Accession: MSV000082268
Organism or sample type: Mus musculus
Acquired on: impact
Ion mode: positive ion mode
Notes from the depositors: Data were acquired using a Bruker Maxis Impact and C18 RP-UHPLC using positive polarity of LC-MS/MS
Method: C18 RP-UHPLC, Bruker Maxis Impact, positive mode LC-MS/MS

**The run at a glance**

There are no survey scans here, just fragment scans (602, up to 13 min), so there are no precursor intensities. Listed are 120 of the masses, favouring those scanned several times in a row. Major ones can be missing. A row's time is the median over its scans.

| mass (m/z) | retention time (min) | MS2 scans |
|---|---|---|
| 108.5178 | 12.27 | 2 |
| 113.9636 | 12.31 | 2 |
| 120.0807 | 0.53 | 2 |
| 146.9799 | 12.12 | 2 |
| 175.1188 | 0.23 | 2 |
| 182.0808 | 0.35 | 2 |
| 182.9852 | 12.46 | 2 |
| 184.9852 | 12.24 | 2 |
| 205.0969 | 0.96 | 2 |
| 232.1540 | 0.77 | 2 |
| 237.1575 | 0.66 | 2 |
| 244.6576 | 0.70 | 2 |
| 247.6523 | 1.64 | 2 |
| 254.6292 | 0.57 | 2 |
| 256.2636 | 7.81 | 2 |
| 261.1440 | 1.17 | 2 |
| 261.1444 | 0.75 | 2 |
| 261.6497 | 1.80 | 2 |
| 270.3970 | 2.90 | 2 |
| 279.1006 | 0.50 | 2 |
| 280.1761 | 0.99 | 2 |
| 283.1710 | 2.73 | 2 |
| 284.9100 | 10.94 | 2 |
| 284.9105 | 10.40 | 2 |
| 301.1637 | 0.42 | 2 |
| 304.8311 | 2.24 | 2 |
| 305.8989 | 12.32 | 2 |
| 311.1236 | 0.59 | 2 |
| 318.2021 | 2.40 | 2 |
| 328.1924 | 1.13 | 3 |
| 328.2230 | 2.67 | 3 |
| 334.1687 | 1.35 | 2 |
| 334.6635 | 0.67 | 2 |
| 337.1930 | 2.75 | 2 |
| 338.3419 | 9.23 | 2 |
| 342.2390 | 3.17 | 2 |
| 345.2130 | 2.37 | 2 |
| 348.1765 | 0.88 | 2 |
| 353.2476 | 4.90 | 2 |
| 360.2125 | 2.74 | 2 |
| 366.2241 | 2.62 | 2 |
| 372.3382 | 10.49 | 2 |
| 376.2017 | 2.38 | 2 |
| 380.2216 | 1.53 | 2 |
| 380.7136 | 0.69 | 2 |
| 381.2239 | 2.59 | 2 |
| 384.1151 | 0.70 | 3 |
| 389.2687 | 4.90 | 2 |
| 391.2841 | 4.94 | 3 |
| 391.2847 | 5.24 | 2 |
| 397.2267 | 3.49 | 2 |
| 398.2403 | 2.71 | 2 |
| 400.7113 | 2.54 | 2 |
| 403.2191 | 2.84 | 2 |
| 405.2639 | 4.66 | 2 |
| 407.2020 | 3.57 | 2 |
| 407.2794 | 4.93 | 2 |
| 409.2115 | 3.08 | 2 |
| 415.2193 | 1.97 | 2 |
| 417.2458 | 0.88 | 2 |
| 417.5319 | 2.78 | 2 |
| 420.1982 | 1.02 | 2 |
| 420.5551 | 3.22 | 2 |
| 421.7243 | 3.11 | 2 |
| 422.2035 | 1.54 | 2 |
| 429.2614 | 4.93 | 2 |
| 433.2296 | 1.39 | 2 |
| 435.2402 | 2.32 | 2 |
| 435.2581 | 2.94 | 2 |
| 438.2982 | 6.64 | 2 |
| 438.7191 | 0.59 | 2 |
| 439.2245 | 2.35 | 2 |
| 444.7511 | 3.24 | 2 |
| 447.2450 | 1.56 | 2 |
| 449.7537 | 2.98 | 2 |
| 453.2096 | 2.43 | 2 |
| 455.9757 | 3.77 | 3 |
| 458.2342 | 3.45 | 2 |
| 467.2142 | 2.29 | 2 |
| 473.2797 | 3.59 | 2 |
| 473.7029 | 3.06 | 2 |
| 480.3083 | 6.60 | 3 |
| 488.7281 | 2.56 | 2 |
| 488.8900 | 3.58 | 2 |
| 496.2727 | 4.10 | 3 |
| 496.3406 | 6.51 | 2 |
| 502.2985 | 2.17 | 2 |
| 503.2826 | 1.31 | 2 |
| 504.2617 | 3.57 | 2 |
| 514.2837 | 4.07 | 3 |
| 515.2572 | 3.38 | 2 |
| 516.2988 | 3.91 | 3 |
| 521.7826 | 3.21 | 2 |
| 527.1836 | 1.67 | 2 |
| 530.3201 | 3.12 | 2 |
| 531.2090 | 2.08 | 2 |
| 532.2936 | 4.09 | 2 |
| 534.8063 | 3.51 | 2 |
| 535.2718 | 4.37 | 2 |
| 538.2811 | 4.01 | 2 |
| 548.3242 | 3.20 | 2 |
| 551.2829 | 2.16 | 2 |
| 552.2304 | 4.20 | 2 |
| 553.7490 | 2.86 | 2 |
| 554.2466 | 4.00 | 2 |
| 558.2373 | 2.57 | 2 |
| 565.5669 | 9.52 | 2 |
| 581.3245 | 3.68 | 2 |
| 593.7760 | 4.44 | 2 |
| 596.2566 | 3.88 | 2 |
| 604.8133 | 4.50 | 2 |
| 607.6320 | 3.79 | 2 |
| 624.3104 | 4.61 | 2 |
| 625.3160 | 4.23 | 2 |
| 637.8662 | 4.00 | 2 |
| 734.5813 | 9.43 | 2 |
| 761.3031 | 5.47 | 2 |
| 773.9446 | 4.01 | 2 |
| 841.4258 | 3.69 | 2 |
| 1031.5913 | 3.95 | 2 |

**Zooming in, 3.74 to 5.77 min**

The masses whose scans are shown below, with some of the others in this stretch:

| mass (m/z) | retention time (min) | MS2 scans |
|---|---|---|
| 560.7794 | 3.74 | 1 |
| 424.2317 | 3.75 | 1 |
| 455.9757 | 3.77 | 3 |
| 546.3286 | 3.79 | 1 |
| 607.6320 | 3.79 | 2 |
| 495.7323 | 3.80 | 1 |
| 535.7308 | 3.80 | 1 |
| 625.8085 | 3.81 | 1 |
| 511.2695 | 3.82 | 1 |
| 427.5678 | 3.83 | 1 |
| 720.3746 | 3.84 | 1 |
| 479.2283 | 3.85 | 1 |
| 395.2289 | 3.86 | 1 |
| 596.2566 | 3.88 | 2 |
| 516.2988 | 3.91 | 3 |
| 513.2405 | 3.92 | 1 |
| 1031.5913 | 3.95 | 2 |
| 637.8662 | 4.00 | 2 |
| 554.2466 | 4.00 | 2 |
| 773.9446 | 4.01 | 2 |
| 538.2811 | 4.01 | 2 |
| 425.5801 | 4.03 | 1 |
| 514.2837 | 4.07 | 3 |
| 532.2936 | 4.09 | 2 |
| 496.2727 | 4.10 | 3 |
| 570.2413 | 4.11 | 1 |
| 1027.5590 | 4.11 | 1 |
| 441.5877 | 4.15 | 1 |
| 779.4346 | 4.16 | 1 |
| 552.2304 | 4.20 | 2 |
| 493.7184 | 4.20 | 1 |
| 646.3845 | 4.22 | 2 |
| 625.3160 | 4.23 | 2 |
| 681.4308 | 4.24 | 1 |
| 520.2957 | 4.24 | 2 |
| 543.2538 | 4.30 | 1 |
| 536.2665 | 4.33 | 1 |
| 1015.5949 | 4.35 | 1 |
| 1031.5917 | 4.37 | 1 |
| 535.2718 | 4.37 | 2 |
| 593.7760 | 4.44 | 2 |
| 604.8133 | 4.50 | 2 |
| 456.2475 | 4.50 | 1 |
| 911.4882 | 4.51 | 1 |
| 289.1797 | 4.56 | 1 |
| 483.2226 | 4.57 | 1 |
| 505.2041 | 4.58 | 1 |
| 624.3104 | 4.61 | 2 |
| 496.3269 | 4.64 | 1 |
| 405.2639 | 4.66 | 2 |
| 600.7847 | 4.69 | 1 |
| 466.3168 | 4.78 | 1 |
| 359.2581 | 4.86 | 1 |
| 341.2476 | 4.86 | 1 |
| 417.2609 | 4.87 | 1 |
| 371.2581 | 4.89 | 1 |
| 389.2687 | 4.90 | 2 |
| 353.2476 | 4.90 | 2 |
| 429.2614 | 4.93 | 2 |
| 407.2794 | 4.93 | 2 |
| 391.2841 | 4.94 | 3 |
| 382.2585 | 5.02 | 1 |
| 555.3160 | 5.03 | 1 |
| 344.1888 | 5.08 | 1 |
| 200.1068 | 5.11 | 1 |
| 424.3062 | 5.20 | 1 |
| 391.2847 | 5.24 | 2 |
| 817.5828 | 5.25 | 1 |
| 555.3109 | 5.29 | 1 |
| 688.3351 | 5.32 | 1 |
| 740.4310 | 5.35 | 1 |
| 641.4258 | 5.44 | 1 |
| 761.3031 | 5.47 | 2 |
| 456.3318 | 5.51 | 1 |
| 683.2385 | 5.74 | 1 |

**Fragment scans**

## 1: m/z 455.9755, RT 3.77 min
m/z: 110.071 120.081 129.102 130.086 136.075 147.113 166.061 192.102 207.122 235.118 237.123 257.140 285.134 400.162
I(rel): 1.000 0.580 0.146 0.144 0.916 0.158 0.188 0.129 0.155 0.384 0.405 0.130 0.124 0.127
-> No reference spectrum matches. No confident formula. Fragments with one fitting formula: 147.113 C6H15N2O2+, 136.075 C8H10NO+, 130.086 C6H12NO2+, 110.071 C5H8N3+.

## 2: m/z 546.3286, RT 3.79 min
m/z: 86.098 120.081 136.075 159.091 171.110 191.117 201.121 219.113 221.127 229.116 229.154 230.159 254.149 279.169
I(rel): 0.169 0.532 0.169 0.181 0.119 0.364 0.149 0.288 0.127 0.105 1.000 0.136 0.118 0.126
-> C28H44N5O6+; most likely C28H43N5O6 as [M+H]+. No structure assigned.
Fragment ions: 136.075 C8H10NO+; 159.091 C10H11N2+; 219.113 C12H15N2O2+; 221.127 C10H15N5O+•; 229.154 C11H21N2O3+; 254.149 C12H20N3O3+; 279.169 C15H23N2O3+

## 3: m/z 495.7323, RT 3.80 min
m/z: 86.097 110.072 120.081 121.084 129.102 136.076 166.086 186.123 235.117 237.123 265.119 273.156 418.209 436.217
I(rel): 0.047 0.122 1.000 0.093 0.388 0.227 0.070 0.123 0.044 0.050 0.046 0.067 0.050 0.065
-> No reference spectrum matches. No confident formula. Fragments with one fitting formula: 166.086 C9H12NO2+, 136.076 C8H10NO+.

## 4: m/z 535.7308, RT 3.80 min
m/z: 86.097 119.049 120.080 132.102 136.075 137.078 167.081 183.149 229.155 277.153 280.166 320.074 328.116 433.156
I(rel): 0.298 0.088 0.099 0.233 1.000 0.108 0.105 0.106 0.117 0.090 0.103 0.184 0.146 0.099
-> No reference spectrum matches. No confident formula. Fragments with one fitting formula: 167.081 C8H11N2O2+, 136.075 C8H10NO+, 132.102 C6H14NO2+, 86.097 C5H12N+.

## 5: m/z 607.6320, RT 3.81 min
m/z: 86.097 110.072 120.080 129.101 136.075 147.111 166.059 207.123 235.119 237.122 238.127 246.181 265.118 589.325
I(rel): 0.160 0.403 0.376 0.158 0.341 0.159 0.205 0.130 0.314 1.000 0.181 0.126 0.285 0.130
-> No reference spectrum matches. No confident formula. Fragments with one fitting formula: 136.075 C8H10NO+, 110.072 C5H8N3+.

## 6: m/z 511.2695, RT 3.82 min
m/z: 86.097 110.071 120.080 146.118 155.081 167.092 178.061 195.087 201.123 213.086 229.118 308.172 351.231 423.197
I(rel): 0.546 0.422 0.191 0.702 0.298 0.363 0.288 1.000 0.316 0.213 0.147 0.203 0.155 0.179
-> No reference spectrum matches. No confident formula. Fragments with one fitting formula: 155.081 C7H11N2O2+, 146.118 C7H16NO2+, 110.071 C5H8N3+.

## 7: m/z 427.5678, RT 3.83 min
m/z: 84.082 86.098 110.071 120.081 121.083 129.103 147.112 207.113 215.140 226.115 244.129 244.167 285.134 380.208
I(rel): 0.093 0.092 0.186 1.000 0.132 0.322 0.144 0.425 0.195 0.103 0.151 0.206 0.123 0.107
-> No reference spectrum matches. No confident formula. Fragments with one fitting formula: 110.071 C5H8N3+.

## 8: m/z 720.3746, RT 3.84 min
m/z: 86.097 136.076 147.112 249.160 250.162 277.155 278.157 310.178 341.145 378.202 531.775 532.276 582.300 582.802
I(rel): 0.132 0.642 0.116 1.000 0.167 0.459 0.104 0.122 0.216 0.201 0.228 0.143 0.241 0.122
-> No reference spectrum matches. No confident formula. Fragments with one fitting formula: 147.112 C6H15N2O2+, 136.076 C8H10NO+.

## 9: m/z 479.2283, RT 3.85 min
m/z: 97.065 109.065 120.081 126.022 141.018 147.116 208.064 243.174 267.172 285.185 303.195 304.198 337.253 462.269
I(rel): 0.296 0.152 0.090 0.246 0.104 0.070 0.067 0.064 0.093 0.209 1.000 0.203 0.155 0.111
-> C25H35O9+; most likely C25H34O9 as [M+H]+. No structure assigned. This scan alone may not settle the call.
Structure candidates for C25H34O9 [M+H]+, most likely first: 4-Hadg, CC12CCC3C(CCC4=C(OC5OC(C(=O)O)C(O)C(O)C5O)C(=O)CCC43C)C1CCC2=O: 0.17; CC12CCC3C(CCC4=CC(=O)CCC43C)C1CC(OC1OC(C(=O)O)C(O)C(O)C1O)C2=O (in silico): 0.03; something else: 0.80
Fragment ions: 97.065 C6H9O+; 109.065 C7H9O+; 141.018 C6H5O4+; 147.116 C11H15+; 243.174 C17H23O+; 285.185 C19H25O2+ loss of C6H10O7; 303.195 C19H27O3+ loss of C6H8O6

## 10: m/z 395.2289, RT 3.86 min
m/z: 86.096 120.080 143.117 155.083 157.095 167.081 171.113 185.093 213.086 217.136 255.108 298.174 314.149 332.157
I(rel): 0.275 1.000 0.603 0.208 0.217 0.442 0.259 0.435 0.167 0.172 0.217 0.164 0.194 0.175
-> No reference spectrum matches. No confident formula. Fragments with one fitting formula: 171.113 C8H15N2O2+, 167.081 C8H11N2O2+, 86.096 C5H12N+.

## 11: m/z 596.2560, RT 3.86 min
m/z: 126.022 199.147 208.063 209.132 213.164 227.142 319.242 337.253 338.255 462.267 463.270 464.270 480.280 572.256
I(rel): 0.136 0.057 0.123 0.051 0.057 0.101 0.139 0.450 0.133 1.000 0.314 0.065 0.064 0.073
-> Composition C26H46NO10S2+; not identified further.

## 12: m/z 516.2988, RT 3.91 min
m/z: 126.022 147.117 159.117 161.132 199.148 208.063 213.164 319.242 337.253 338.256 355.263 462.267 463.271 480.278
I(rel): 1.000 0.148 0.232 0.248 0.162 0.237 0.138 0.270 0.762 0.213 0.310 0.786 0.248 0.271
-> C26H46NO7S+; most likely C26H45NO7S as [M+H]+. No structure assigned.
Fragment ions: 126.022 C2H8NO3S+; 147.117 C11H15+; 159.117 C12H15+; 161.132 C12H17+; 199.148 C15H19+; 208.063 C7H14NO4S+; 213.164 C16H21+; 319.242 C24H31+; 337.253 C24H33O+; 355.263 C24H35O2+; 462.267 C26H40NO4S+ loss of 3 H2O; 480.278 C26H42NO5S+ loss of 2 H2O

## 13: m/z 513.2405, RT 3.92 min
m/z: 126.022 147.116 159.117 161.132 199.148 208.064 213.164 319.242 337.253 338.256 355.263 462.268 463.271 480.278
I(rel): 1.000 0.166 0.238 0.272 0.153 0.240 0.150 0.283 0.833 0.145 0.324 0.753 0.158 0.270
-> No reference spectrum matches. No confident formula. Fragments with one fitting formula: 161.132 C12H17+, 159.117 C12H15+, 147.116 C11H15+.

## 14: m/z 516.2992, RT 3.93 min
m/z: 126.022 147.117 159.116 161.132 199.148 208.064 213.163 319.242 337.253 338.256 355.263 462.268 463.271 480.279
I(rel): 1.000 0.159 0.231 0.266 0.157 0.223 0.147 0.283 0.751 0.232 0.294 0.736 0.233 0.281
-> C26H46NO7S+; most likely C26H45NO7S as [M+H]+. No structure assigned. Likely class: Steroids and steroid derivatives.
Fragment ions: 126.022 C2H8NO3S+; 147.117 C11H15+; 159.116 C12H15+; 161.132 C12H17+; 199.148 C15H19+; 208.064 C7H14NO4S+; 213.163 C16H21+; 319.242 C24H31+; 337.253 C24H33O+; 355.263 C24H35O2+; 462.268 C26H40NO4S+ loss of 3 H2O; 480.279 C26H42NO5S+ loss of 2 H2O

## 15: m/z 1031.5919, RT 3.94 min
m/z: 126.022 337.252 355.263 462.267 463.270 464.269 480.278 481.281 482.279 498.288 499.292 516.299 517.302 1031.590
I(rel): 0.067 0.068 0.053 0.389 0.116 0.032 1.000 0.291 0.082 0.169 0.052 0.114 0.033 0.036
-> Composition C52H91N2O14S2+; not identified further.
Fragment ions: 126.022 C2H8NO3S+; 355.263 C24H35O2+; 462.267 C26H40NO4S+; 480.278 C26H42NO5S+; 482.279 C22H44NO8S+; 498.288 C26H44NO6S+; 1031.590 C52H91N2O14S2+ precursor

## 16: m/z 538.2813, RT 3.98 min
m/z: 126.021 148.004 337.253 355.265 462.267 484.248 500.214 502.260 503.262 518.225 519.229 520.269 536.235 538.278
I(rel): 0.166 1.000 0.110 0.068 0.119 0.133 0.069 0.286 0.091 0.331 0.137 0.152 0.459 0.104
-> C26H45NNaO7S+; most likely C26H45NO7S as [M+Na]+. No structure assigned.
Fragment ions: 126.021 C2H8NO3S+; 148.004 C2H7NNaO3S+; 462.267 C26H40NO4S+; 520.269 C26H43NNaO6S+ loss of H2O; 538.278 C26H45NNaO7S+ precursor

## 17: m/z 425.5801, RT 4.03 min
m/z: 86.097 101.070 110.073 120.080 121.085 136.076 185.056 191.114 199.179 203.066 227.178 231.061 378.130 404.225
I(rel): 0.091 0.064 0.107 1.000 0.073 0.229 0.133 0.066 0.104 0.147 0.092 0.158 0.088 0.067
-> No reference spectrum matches. No confident formula. Fragments with one fitting formula: 86.097 C5H12N+.

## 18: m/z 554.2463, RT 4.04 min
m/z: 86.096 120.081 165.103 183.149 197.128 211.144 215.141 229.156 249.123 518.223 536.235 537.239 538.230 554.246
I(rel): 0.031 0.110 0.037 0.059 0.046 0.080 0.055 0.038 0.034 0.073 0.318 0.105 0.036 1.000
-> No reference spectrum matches. No confident formula. Precursor loses H2O to 536.235. Fragments with one fitting formula: 86.096 C5H12N+.

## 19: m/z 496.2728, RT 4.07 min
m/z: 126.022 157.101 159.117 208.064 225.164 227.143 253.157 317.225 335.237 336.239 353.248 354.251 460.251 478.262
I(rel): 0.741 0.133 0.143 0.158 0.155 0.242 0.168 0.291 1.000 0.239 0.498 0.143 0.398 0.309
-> Composition C26H42NO6S+; not identified further.
Fragment ions: 126.022 C2H8NO3S+; 157.101 C12H13+; 159.117 C12H15+; 208.064 C7H14NO4S+; 225.164 C17H21+; 227.143 C16H19O+; 253.157 C18H21O+; 317.225 C24H29+; 335.237 C24H31O+; 353.248 C24H33O2+; 460.251 C26H38NO4S+ loss of 2 H2O; 478.262 C26H40NO5S+ loss of H2O

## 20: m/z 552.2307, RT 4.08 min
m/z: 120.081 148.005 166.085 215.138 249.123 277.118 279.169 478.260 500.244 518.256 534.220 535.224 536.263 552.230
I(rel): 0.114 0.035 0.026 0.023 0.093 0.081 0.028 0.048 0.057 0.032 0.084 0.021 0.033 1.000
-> Best ion formula, uncertain: C24H34N5O10+. This spectrum alone may not be enough to confirm it.
Structure candidates for C24H33N5O10 [M+H]+, most likely first: CC(NC(=O)C(N)CC(=O)O)C(=O)NC(Cc1ccc(O)cc1)C(=O)N1CCCC1C(=O)NC(CO)C(=O)O: 0.39; something else: 0.61
Fragment ions: 166.085 C9H12NO2+; 249.123 C13H17N2O3+; 277.118 C14H17N2O4+; 279.169 C15H23N2O3+; 534.220 C24H32N5O9+ loss of H2O; 552.230 C24H34N5O10+ precursor

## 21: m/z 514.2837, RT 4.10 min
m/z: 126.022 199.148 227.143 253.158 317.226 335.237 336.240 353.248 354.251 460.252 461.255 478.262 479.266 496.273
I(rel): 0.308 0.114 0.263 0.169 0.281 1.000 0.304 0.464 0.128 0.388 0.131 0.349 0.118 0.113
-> Composition C26H44NO7S+; not identified further.
Fragment ions: 126.022 C2H8NO3S+; 199.148 C15H19+; 227.143 C16H19O+; 253.158 C18H21O+; 317.226 C24H29+; 335.237 C24H31O+; 353.248 C24H33O2+; 460.252 C26H38NO4S+ loss of 3 H2O; 478.262 C26H40NO5S+ loss of 2 H2O; 496.273 C26H42NO6S+ loss of H2O

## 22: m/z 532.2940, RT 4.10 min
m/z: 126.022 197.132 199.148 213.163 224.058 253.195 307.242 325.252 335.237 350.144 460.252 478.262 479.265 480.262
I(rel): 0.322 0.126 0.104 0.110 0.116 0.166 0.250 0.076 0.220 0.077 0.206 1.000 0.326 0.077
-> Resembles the [M+H]+ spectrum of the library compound (CC(CCC(O)C(C)C(=O)NCCS(=O)(=O)O)C1CCC2C3C(O)CC4CC(O)CCC4(C)C3CC(O)C12C, m/z 574.3408); the precursor differs by -C3H6. Ion C26H46NO8S+, neutral C26H45NO8S. The link is tentative.
Fragment ions: 126.022 C2H8NO3S+; 197.132 C15H17+; 199.148 C15H19+; 213.163 C16H21+; 253.195 C19H25+; 307.242 C23H31+; 335.237 C24H31O+; 460.252 C26H38NO4S+; 478.262 C26H40NO5S+ loss of 3 H2O; 480.262 C22H42NO8S+ loss of C4H4

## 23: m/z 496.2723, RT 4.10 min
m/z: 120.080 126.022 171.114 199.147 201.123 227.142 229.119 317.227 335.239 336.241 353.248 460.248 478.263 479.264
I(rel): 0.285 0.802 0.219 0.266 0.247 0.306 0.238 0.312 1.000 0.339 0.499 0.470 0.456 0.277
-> Comes out with scan 22, and the two masses fit one molecule, C26H45NO8S, as [M+H]+ there and [M+H-2H2O]+ here. The ion is then C26H42NO6S+.

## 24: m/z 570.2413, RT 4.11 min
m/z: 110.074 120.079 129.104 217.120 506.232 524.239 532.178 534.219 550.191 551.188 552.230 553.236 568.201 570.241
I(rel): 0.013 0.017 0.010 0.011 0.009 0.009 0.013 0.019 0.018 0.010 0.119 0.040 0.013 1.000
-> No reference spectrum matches. No confident formula. Precursor loses H2O to 552.230, 2 H2O to 534.219.

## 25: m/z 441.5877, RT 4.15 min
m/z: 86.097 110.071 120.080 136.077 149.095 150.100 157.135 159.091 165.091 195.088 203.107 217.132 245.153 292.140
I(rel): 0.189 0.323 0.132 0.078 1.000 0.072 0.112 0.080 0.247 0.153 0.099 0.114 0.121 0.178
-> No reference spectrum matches. No confident formula. Fragments with one fitting formula: 165.091 C10H13O2+, 149.095 C10H13O+, 110.071 C5H8N3+.

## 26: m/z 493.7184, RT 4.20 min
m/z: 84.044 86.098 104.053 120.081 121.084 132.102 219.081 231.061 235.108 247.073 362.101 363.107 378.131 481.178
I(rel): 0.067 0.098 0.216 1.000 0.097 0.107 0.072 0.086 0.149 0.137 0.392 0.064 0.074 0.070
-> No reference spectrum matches. No confident formula. Fragments with one fitting formula: 132.102 C6H14NO2+, 84.044 C4H6NO+.

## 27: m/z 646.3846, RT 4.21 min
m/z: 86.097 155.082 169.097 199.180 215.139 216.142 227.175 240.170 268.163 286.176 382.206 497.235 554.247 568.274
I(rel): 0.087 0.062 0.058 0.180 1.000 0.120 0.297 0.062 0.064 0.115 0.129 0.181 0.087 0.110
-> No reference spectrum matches. No confident formula. Fragments with one fitting formula: 169.097 C8H13N2O2+, 86.097 C5H12N+.

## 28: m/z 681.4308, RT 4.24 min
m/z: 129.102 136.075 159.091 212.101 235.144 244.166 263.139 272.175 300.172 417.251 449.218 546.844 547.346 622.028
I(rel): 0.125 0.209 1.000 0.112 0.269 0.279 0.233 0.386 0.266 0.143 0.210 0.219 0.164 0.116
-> Best ion formula, uncertain: C32H57N8O8+. This spectrum alone may not be enough to confirm it.
Fragment ions: 136.075 C8H10NO+; 159.091 C10H11N2+; 235.144 C13H19N2O2+; 244.166 C11H22N3O3+; 263.139 C14H19N2O3+; 272.175 C16H22N3O+; 300.172 C19H24O3+•; 417.251 C24H35NO5+•; 547.346 C24H47N6O8+ loss of C8H10N2

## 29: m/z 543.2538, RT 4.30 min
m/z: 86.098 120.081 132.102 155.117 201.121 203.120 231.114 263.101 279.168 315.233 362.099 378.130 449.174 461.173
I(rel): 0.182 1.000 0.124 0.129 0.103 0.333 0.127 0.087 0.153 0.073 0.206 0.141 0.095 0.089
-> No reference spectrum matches. No confident formula. Fragments with one fitting formula: 132.102 C6H14NO2+.

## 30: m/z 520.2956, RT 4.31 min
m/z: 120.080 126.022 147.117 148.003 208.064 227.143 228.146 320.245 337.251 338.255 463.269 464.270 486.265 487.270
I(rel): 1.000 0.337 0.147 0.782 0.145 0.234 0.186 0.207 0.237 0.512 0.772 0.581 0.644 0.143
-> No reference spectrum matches. No confident formula. Fragments with one fitting formula: 147.117 C11H15+.

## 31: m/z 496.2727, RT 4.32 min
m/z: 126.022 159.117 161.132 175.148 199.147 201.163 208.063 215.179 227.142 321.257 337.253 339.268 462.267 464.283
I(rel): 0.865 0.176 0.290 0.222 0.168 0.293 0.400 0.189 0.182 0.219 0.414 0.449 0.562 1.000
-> This mass peaks at the same time as that of scan 22, and the two masses fit one molecule, C26H45NO8S, as [M+H]+ there and [M+H-2H2O]+ here. So this ion is probably C26H42NO6S+.
Fragment ions: 126.022 C2H8NO3S+; 159.117 C12H15+; 161.132 C12H17+; 175.148 C13H19+; 199.147 C15H19+; 201.163 C15H21+; 208.063 C7H14NO4S+; 215.179 C16H23+; 321.257 C24H33+; 339.268 C24H35O+ loss of C2H7NO5S

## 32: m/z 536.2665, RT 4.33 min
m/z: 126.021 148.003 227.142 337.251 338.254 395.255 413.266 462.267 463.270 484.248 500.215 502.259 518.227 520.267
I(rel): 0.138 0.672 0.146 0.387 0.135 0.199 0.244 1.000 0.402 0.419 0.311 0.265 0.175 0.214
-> [M+Na]+ of C26H43NO7S; a weak lead is CC(CCC(=O)NCCS(=O)(=O)O)C1CCC2C3C(O)CC4CC(O)CCC4(C)C3CC(=O)C12C or something close to it.
Fragment ions: 227.142 C16H19O+; 337.251 C22H34NaO+ loss of C4H9NO6S; 395.255 C24H36NaO3+ loss of C2H7NO4S; 413.266 C24H38NaO4+ loss of C2H5NO3S; 462.267 C26H40NO4S+

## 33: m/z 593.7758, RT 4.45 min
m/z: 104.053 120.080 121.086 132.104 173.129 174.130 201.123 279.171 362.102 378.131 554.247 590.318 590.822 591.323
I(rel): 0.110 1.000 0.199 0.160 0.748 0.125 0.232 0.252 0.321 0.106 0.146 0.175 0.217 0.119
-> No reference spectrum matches. No confident formula.

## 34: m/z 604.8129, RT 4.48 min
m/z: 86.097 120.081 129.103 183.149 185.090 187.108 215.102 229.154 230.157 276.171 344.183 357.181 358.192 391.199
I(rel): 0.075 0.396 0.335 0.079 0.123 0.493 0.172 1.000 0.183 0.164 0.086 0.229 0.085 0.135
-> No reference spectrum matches. No confident formula.

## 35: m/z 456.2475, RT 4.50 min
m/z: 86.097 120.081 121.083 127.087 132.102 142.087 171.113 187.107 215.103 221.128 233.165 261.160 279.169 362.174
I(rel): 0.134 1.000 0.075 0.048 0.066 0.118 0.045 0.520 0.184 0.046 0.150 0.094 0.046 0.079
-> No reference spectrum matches. No confident formula. Fragments with one fitting formula: 132.102 C6H14NO2+.

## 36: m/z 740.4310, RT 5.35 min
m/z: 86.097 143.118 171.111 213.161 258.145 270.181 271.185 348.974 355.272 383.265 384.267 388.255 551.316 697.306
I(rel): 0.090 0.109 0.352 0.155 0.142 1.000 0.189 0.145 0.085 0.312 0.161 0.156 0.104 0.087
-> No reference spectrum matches. No confident formula. Fragments with one fitting formula: 143.118 C7H15N2O+.

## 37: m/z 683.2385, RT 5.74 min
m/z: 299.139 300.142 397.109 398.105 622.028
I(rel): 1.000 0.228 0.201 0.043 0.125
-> Best ion formula, uncertain: C33H39N4O10S+.
Structure candidates for C33H38N4O10S [M+H]+, most likely first: C=CC1=C(C)C(=Cc2[nH]c(Cc3[nH]c(C=C4NC(=O)C(C)=C4CCOS(=O)(=O)O)c(C)c3CCC(=O)O)c(CCC(=O)O)c2C)NC1=O (in silico): 0.07; C=CC1=C(C)C(=O)NC1=Cc1[nH]c(Cc2[nH]c(C=C3NC(=O)C(CCOS(=O)(=O)O)=C3C)c(C)c2CCC(=O)O)c(CCC(=O)O)c1C (in silico): 0.04; something else: 0.89
Fragment ions: 398.105 C21H20NO5S+

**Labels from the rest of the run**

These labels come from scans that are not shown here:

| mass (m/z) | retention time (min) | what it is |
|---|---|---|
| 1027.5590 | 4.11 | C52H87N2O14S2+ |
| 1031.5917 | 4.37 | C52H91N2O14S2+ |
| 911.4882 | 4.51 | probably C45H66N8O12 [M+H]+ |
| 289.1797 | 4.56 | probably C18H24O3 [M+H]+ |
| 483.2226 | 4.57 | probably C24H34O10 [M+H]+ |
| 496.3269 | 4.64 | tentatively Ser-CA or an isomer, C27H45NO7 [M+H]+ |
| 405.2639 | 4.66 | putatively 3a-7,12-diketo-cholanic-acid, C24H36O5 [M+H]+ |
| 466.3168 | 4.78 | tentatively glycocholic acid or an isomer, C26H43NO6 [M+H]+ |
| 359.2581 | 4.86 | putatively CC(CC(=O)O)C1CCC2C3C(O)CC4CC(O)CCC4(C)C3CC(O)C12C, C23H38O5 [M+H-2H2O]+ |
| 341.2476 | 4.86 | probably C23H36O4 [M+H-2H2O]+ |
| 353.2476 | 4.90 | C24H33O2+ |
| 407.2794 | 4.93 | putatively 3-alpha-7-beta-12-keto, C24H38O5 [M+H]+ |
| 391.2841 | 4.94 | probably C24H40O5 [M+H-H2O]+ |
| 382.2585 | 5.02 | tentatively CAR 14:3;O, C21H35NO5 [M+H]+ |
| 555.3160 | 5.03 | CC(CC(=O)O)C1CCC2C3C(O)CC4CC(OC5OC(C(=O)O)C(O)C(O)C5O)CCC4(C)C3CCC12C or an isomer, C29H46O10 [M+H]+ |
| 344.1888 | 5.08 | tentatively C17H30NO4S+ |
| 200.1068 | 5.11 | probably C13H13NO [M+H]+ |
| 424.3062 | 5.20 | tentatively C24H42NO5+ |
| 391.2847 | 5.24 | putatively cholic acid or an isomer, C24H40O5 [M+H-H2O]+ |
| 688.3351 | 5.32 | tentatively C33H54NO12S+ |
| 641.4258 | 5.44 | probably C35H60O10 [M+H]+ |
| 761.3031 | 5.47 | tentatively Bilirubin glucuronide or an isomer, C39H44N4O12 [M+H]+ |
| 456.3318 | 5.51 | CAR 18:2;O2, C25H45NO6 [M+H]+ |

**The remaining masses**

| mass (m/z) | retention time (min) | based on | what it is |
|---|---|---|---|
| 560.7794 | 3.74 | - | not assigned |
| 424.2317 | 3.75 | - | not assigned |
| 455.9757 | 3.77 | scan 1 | not assigned |
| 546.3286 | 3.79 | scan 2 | probably C28H43N5O6 [M+H]+ |
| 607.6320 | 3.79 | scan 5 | not assigned |
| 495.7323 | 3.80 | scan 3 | not assigned |
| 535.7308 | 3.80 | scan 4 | not assigned |
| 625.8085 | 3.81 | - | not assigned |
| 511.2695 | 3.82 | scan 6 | not assigned |
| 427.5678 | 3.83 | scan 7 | not assigned |
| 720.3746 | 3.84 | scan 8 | not assigned |
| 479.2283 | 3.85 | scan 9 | probably C25H34O9 [M+H]+ |
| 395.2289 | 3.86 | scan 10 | not assigned |
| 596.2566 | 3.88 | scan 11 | probably C26H46NO10S2+ |
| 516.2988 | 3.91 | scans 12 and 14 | probably C26H45NO7S [M+H]+ |
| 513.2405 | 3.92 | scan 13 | not assigned |
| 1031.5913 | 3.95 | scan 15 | C52H91N2O14S2+ |
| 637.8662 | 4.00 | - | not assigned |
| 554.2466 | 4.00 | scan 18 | not assigned |
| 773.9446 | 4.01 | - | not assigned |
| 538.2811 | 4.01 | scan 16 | probably C26H45NO7S [M+Na]+ |
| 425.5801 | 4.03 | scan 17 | not assigned |
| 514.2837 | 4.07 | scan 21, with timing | probably [M+H-H2O]+ of the molecule that gives 532.2936 (C26H45NO8S) |
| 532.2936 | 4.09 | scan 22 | probably C26H45NO8S [M+H]+ |
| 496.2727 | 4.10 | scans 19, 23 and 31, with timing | probably [M+H-2H2O]+ of the molecule that gives 532.2936 (C26H45NO8S) |
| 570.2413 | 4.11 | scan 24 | not assigned |
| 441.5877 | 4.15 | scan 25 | not assigned |
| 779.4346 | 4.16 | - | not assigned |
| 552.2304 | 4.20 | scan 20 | tentatively C24H34N5O10+ |
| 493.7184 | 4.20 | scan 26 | not assigned |
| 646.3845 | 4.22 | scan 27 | not assigned |
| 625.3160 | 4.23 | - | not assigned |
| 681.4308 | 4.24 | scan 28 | tentatively C32H57N8O8+ |
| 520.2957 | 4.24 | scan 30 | not assigned |
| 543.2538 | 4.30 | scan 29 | not assigned |
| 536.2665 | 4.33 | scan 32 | tentatively CC(CCC(=O)NCCS(=O)(=O)O)C1CCC2C3C(O)CC4CC(O)CCC4(C)C3CC(=O)C12C or an isomer, C26H43NO7S [M+Na]+ |
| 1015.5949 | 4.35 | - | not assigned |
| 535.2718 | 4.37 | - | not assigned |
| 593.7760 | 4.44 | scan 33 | not assigned |
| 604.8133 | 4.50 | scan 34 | not assigned |
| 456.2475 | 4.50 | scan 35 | not assigned |
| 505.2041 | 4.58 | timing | probably [M+Na]+ of the molecule that gives 483.2226 (C24H34O10) |
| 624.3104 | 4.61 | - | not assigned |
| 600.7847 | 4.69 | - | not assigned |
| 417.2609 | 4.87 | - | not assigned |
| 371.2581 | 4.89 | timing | probably [M+H-2H2O]+ of the molecule that gives 407.2794 (putatively 3-alpha-7-beta-12-keto) |
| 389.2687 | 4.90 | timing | probably [M+H-H2O]+ of the molecule that gives 407.2794 (putatively 3-alpha-7-beta-12-keto) |
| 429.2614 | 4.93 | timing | probably [M+Na]+ of the molecule that gives 407.2794 (putatively 3-alpha-7-beta-12-keto) |
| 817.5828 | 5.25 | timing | probably [2M+H]+ of the molecule that gives 391.2847 (putatively cholic acid or an isomer) |
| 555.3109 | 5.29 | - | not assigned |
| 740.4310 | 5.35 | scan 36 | not assigned |
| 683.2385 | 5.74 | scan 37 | tentatively C33H39N4O10S+ |

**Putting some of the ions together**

- At 4.09 min, 3 masses probably come from one molecule, C26H45NO8S: 532.2936 [M+H]+, 514.2837 [M+H-H2O]+ and 496.2727 [M+H-2H2O]+.
- At 4.57 min, 2 masses probably come from one molecule, C24H34O10: 483.2226 [M+H]+ and 505.2041 [M+Na]+.
- At 4.93 min, 4 masses probably come from one molecule, putatively 3-alpha-7-beta-12-keto (C24H38O5): 407.2794 [M+H]+, 429.2614 [M+Na]+, 389.2687 [M+H-H2O]+ and 371.2581 [M+H-2H2O]+.
- At 5.24 min, 2 masses probably come from one molecule, putatively cholic acid or an isomer (C24H40O5): 391.2847 [M+H-H2O]+ and 817.5828 [2M+H]+.